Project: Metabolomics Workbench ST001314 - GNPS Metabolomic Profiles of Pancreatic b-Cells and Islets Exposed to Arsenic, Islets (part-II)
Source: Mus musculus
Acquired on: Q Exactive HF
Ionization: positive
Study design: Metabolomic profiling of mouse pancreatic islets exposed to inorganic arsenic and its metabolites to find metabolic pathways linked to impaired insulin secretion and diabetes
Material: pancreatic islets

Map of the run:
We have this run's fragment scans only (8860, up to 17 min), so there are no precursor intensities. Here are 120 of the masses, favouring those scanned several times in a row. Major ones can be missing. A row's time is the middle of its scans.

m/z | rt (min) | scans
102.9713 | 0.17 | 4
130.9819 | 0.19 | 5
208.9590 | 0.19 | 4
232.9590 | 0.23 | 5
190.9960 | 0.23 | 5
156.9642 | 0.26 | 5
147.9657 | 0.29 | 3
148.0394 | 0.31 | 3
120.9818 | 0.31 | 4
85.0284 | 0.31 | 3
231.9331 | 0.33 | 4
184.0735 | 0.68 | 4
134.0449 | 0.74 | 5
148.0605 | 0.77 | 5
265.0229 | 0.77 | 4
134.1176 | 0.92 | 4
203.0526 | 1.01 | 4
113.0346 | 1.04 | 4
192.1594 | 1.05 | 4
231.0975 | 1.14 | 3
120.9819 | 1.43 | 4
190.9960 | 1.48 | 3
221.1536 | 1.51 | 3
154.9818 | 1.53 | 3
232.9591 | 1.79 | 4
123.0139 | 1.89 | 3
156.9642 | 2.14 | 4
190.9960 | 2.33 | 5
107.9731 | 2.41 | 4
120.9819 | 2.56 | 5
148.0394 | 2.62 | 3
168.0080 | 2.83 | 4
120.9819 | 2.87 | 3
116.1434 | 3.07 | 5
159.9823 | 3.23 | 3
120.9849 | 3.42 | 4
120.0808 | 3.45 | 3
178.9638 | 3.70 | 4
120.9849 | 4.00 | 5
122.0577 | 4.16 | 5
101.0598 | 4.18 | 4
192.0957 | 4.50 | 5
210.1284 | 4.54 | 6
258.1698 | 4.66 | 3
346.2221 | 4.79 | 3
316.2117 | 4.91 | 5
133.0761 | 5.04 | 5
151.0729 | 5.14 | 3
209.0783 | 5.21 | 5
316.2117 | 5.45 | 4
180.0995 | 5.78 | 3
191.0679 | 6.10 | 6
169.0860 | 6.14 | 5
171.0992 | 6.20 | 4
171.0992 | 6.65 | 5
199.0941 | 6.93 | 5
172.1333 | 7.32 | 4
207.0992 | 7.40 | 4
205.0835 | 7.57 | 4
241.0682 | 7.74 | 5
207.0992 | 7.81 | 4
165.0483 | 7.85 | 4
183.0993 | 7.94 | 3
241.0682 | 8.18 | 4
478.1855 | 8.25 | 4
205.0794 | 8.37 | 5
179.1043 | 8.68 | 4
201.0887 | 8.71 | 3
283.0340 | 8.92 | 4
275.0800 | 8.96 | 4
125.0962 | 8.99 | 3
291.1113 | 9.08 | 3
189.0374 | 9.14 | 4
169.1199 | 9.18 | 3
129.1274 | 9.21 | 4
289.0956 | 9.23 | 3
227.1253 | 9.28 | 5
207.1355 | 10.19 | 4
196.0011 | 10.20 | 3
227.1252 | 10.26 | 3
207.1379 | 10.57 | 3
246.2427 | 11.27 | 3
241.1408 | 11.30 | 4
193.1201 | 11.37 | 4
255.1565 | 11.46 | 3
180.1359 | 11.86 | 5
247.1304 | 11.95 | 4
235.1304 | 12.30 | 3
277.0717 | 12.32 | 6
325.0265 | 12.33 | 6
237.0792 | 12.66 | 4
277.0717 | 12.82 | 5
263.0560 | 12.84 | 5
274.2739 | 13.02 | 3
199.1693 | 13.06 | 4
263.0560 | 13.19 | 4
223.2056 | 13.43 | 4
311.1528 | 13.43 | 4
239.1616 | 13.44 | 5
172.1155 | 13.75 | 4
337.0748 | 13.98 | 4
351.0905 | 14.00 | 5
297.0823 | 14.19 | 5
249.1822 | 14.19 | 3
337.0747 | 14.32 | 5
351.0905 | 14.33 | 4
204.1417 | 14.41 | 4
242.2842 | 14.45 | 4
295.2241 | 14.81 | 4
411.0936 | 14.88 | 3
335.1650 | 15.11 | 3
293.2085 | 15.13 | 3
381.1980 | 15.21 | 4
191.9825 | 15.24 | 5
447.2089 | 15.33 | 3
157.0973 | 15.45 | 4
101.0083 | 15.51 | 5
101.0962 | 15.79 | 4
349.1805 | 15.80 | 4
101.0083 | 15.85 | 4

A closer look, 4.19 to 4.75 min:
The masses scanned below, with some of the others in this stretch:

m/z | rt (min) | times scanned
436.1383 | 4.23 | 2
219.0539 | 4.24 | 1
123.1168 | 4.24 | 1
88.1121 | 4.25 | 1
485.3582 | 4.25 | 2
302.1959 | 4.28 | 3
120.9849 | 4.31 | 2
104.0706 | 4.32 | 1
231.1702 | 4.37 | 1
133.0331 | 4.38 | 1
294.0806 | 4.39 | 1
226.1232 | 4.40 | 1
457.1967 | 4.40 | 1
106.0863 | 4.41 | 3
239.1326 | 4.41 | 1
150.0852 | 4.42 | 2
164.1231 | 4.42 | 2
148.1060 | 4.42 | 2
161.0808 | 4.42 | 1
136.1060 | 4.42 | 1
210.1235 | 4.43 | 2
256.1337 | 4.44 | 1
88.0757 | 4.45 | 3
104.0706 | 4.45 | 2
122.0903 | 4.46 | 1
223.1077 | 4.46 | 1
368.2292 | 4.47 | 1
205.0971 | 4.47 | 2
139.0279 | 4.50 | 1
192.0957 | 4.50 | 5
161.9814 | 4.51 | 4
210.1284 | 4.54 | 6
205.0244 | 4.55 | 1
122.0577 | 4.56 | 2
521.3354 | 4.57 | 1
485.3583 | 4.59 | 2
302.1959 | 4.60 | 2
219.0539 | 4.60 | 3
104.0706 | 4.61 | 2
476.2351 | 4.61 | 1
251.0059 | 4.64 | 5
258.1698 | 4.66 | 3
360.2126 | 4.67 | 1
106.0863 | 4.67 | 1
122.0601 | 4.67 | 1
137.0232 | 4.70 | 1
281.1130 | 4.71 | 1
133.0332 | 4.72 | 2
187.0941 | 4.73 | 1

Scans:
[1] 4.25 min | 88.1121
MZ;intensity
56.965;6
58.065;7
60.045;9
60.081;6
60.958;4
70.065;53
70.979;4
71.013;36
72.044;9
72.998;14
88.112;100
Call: C5H14N+; most likely C5H13N as [M+H]+. No structure assigned.

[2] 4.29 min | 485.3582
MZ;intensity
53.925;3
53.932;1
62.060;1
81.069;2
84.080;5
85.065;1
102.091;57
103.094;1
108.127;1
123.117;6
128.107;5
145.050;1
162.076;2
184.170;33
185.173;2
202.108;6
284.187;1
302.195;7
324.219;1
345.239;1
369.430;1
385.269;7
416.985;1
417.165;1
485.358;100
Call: C26H49N2O6+; most likely C26H48N2O6 as [M+H]+. No structure assigned.
Chance of each structure for C26H48N2O6 [M+H]+:
- CC1(C)CC(OC(=O)CCC(=O)OC2CC(C)(C)N(CCO)C(C)(C)C2)CC(C)(C)N1CCO: 0.49
- CCON1C(C)(C)CC(OC(=O)CCC(=O)OC2CC(C)(C)N(OCC)C(C)(C)C2)CC1(C)C: 0.05
- other: 0.46
Peak formulas, by exact mass:
- 485.358 precursor
- 385.269 C20H37N2O5+
- 302.195 C15H28NO5+
- 202.108 C9H16NO4+
- 184.170 C11H22NO+
- 128.107 C7H14NO+
- 123.117 C9H15+
- 102.091 C5H12NO+
- 84.080 C5H10N+

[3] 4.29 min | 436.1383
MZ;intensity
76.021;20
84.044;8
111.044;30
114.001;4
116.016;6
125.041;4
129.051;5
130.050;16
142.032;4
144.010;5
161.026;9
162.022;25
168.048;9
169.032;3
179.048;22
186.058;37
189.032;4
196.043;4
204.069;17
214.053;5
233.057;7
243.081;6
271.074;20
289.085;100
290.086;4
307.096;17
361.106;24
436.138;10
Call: C16H26N3O9S+; most likely C16H25N3O9S as [M+H]+. No structure assigned.
Peak formulas, by exact mass:
- 436.138 precursor
- 361.106 C14H21N2O7S+ (C2H5NO2 lost)
- 307.096 C11H19N2O6S+
- 289.085 C11H17N2O5S+
- 271.074 C11H15N2O4S+
- 214.053 C9H12NO3S+
- 204.069 C8H14NO3S+
- 186.058 C8H12NO2S+
- 168.048 C8H10NOS+
- 162.022 C5H8NO3S+
- 161.026 C6H9O3S+
- 144.010 C5H6NO2S+
- 130.050 C5H8NO3+
- 116.016 C4H6NOS+
- 111.044 C6H7O2+
- 84.044 C4H6NO+
- 76.021 C2H6NS+

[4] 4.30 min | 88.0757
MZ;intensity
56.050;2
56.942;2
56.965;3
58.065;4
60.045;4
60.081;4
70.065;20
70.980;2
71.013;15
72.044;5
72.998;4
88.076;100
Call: Composition C4H10NO+; not identified further. Possibly formed in the source.
Peak formulas, by exact mass:
- 88.076 precursor
- 72.044 C3H6NO+ (CH4 lost)
- 70.065 C4H8N+ (H2O lost)
- 60.081 C3H10N+ (CO lost)
- 60.045 C2H6NO+ (C2H4 lost)
- 58.065 C3H8N+ (CH2O lost)
- 56.050 C3H6N+ (CH4O lost)

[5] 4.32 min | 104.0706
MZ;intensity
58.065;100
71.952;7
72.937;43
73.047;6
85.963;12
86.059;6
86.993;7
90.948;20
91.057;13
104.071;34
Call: C4H10NO2+; most likely C4H9NO2 as [M+H]+. No structure assigned.
Chance of each structure for C4H9NO2 [M+H]+:
- 2-aminobutyric acid, CCC(N)C(=O)O: 0.50
- Dimethylglycine, CN(C)CC(=O)O: 0.05
- other: 0.45
Peak formulas, by exact mass:
- 104.071 precursor
- 86.059 C4H8NO+ (H2O lost)
- 58.065 C3H8N+ (CH2O2 lost)

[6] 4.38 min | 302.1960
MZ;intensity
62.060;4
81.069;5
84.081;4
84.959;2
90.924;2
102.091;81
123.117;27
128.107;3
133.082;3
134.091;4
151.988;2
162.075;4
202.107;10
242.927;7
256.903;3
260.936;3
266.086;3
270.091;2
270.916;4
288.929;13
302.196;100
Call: C15H28NO5+; most likely C15H27NO5 as [M+H]+. No structure assigned.
Peak formulas, by exact mass:
- 302.196 precursor
- 202.107 C9H16NO4+
- 162.075 C6H12NO4+
- 123.117 C9H15+
- 102.091 C5H12NO+
- 84.081 C5H10N+
- 81.069 C6H9+
- 62.060 C2H8NO+

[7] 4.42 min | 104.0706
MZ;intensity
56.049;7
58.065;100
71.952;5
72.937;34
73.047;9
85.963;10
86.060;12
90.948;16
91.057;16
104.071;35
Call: C4H10NO2+; most likely C4H9NO2 as [M+H]+. No structure assigned.
Chance of each structure for C4H9NO2 [M+H]+:
- 2-aminobutyric acid, CCC(N)C(=O)O: 0.34
- Dimethylglycine, CN(C)CC(=O)O: 0.06
- 2-hydroxy-N,N-dimethylacetamide, CN(C)C(=O)CO: 0.04
- other: 0.56
Peak formulas, by exact mass:
- 104.071 precursor
- 86.060 C4H8NO+ (H2O lost)
- 58.065 C3H8N+ (CH2O2 lost)
- 56.049 C3H6N+ (CH4O2 lost)

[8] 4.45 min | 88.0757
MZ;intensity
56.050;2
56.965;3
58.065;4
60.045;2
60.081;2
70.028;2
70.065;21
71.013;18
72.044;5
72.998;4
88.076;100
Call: C4H10NO+; most likely C4H9NO as [M+H]+. No structure assigned.
Chance of each structure for C4H9NO [M+H]+:
- Dimethylacetamide, CC(=O)N(C)C: 0.31
- Isobutyramide, CC(C)C(N)=O: 0.06
- other: 0.63
Peak formulas, by exact mass:
- 88.076 precursor
- 72.044 C3H6NO+ (CH4 lost)
- 70.065 C4H8N+ (H2O lost)
- 60.081 C3H10N+ (CO lost)
- 60.045 C2H6NO+ (C2H4 lost)
- 58.065 C3H8N+ (CH2O lost)
- 56.050 C3H6N+ (CH4O lost)

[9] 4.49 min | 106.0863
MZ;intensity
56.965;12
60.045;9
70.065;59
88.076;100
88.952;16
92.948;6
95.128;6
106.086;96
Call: [M+H]+ of C4H11NO2: Diethanolamine, OCCNCCO.
Chance of each structure for C4H11NO2 [M+H]+:
- Diethanolamine, OCCNCCO: 0.90
- other: 0.10
Peak formulas, by exact mass:
- 106.086 precursor
- 88.076 C4H10NO+ (H2O lost)
- 70.065 C4H8N+ (2 H2O lost)
- 60.045 C2H6NO+ (C2H6O lost)

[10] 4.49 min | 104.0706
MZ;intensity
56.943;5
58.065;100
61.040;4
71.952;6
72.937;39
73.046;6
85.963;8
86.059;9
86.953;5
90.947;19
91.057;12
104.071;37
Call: C4H10NO2+; most likely C4H9NO2 as [M+H]+. No structure assigned.
Chance of each structure for C4H9NO2 [M+H]+:
- 2-aminobutyric acid, CCC(N)C(=O)O: 0.50
- Dimethylglycine, CN(C)CC(=O)O: 0.05
- other: 0.45
Peak formulas, by exact mass:
- 104.071 precursor
- 86.059 C4H8NO+ (H2O lost)
- 58.065 C3H8N+ (CH2O2 lost)

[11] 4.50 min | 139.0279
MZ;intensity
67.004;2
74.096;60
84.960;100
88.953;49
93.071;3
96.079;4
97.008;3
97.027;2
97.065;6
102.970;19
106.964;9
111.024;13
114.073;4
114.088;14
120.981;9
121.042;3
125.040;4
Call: Formula: undetermined. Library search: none.

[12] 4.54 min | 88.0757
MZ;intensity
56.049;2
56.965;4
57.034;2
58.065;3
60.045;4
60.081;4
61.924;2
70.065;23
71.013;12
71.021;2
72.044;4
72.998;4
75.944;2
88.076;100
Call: Composition C4H10NO+; not identified further. Possibly formed in the source.
Peak formulas, by exact mass:
- 88.076 precursor
- 72.044 C3H6NO+ (CH4 lost)
- 70.065 C4H8N+ (H2O lost)
- 60.081 C3H10N+ (CO lost)
- 60.045 C2H6NO+ (C2H4 lost)
- 58.065 C3H8N+ (CH2O lost)
- 57.034 C3H5O+ (CH5N lost)
- 56.049 C3H6N+ (CH4O lost)

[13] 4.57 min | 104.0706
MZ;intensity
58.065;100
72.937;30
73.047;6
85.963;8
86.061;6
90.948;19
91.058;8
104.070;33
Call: C4H10NO2+; most likely C4H9NO2 as [M+H]+. No structure assigned.
Chance of each structure for C4H9NO2 [M+H]+:
- 2-aminobutyric acid, CCC(N)C(=O)O: 0.49
- Dimethylglycine, CN(C)CC(=O)O: 0.05
- other: 0.46
Peak formulas, by exact mass:
- 104.070 precursor
- 86.061 C4H8NO+ (H2O lost)
- 58.065 C3H8N+ (CH2O2 lost)

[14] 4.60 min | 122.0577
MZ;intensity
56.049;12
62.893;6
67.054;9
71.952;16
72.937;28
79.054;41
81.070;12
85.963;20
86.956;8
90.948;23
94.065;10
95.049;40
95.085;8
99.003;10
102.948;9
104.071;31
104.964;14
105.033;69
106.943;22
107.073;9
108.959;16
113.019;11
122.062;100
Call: Composition C5H9NNaO+; not identified further. Another ion of the same compound would help confirm this.

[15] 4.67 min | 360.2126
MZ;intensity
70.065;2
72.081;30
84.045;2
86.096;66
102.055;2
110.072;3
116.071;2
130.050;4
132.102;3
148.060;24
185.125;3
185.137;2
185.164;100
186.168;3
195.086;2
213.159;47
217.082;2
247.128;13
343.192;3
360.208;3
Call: C16H30N3O6+; most likely C16H29N3O6 as [M+H]+. No structure assigned.
Chance of each structure for C16H29N3O6 [M+H]+:
- Leu-Val-Glu, CC(C)CC(N)C(=O)NC(C(=O)NC(CCC(=O)O)C(=O)O)C(C)C: 0.18
- Ile-Val-Glu, CCC(C)C(N)C(=O)NC(C(=O)NC(CCC(=O)O)C(=O)O)C(C)C: 0.09
- Val-Leu-Glu, CC(C)CC(NC(=O)C(N)C(C)C)C(=O)NC(CCC(=O)O)C(=O)O: 0.04
- other: 0.69
Peak formulas, by exact mass:
- 360.208 precursor
- 247.128 C10H19N2O5+
- 213.159 C11H21N2O2+
- 185.164 C10H21N2O+
- 148.060 C5H10NO4+
- 130.050 C5H8NO3+
- 86.096 C5H12N+
- 72.081 C4H10N+

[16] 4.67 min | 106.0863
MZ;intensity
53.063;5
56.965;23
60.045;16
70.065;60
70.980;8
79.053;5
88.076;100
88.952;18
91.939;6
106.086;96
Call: Composition C4H12NO2+; not identified further. Possibly formed in the source.
Peak formulas, by exact mass:
- 106.086 precursor
- 88.076 C4H10NO+ (H2O lost)
- 70.065 C4H8N+ (2 H2O lost)
- 60.045 C2H6NO+ (C2H6O lost)

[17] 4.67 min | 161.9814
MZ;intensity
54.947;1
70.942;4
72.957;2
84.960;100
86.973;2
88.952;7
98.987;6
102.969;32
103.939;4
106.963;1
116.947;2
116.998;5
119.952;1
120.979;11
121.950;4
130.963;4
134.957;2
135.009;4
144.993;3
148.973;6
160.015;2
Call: Likely inorganic or metal-containing ion.

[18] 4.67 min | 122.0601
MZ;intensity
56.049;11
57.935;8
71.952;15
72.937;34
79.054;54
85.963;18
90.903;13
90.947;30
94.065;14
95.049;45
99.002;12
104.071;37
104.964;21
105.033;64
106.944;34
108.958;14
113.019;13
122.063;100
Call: Tentatively Benzamide, NC(=O)c1ccccc1 or a related isomer (C7H7NO, [M+H]+).

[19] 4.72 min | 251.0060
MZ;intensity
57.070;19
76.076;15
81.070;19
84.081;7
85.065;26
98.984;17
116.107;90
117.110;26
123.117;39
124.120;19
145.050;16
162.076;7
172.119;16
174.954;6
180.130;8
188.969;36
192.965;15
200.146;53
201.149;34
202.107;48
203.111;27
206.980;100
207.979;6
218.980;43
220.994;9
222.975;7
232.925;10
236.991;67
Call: Likely inorganic or metal-containing ion. This scan alone may not settle the call.

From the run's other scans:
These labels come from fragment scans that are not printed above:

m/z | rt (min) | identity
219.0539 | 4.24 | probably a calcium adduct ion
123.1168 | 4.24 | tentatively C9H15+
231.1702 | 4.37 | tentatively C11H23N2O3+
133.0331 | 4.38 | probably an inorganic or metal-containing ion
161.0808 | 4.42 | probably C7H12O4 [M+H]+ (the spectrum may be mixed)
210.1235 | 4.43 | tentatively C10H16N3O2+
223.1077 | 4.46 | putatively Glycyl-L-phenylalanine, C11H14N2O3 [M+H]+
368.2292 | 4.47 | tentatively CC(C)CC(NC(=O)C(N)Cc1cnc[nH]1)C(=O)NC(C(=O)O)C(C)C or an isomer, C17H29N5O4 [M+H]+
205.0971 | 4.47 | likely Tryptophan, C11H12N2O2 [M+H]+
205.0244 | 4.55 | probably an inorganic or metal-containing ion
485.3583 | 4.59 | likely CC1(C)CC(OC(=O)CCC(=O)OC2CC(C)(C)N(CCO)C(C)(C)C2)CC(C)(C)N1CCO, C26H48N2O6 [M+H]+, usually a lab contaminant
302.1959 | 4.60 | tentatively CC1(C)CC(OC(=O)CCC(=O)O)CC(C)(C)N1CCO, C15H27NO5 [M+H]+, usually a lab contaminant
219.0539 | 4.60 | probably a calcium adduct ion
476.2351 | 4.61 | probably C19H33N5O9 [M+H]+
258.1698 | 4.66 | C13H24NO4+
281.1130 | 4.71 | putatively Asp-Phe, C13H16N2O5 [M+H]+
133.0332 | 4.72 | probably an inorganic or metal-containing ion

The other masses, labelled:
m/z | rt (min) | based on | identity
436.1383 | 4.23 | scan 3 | probably C16H25N3O9S [M+H]+
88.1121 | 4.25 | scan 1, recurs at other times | probably C5H13N [M+H]+ (perhaps background, or a peak's tail)
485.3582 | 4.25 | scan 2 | probably C26H48N2O6 [M+H]+
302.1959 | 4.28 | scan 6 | probably C15H27NO5 [M+H]+
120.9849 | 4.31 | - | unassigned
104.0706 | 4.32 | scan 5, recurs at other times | probably C4H9NO2 [M+H]+ (perhaps background, or a peak's tail)
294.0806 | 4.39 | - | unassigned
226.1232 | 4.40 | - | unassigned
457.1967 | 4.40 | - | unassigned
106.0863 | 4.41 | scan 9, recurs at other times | Diethanolamine, C4H11NO2 [M+H]+, usually a lab contaminant (perhaps background, or a peak's tail)
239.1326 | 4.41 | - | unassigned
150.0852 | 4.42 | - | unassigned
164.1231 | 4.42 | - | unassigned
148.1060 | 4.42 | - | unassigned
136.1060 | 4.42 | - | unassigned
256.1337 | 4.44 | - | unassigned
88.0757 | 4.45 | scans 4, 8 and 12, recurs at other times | probably C4H9NO [M+H]+ (perhaps background, or a peak's tail)
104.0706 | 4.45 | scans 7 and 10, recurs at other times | probably C4H9NO2 [M+H]+ (perhaps background, or a peak's tail)
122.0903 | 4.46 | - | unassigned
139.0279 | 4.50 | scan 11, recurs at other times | unassigned (perhaps background, or a peak's tail)
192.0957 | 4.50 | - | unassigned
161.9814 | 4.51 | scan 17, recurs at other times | probably an inorganic or metal-containing ion (perhaps background, or a peak's tail)
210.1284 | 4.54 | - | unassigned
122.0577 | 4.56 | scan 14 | probably C5H9NNaO+
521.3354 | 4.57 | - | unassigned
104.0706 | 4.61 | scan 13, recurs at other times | probably C4H9NO2 [M+H]+ (perhaps background, or a peak's tail)
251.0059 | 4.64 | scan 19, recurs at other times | probably an inorganic or metal-containing ion (perhaps background, or a peak's tail)
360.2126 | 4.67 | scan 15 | probably C16H29N3O6 [M+H]+
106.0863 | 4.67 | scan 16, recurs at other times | C4H12NO2+ (perhaps background, or a peak's tail)
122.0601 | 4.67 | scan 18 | tentatively Benzamide or an isomer, C7H7NO [M+H]+
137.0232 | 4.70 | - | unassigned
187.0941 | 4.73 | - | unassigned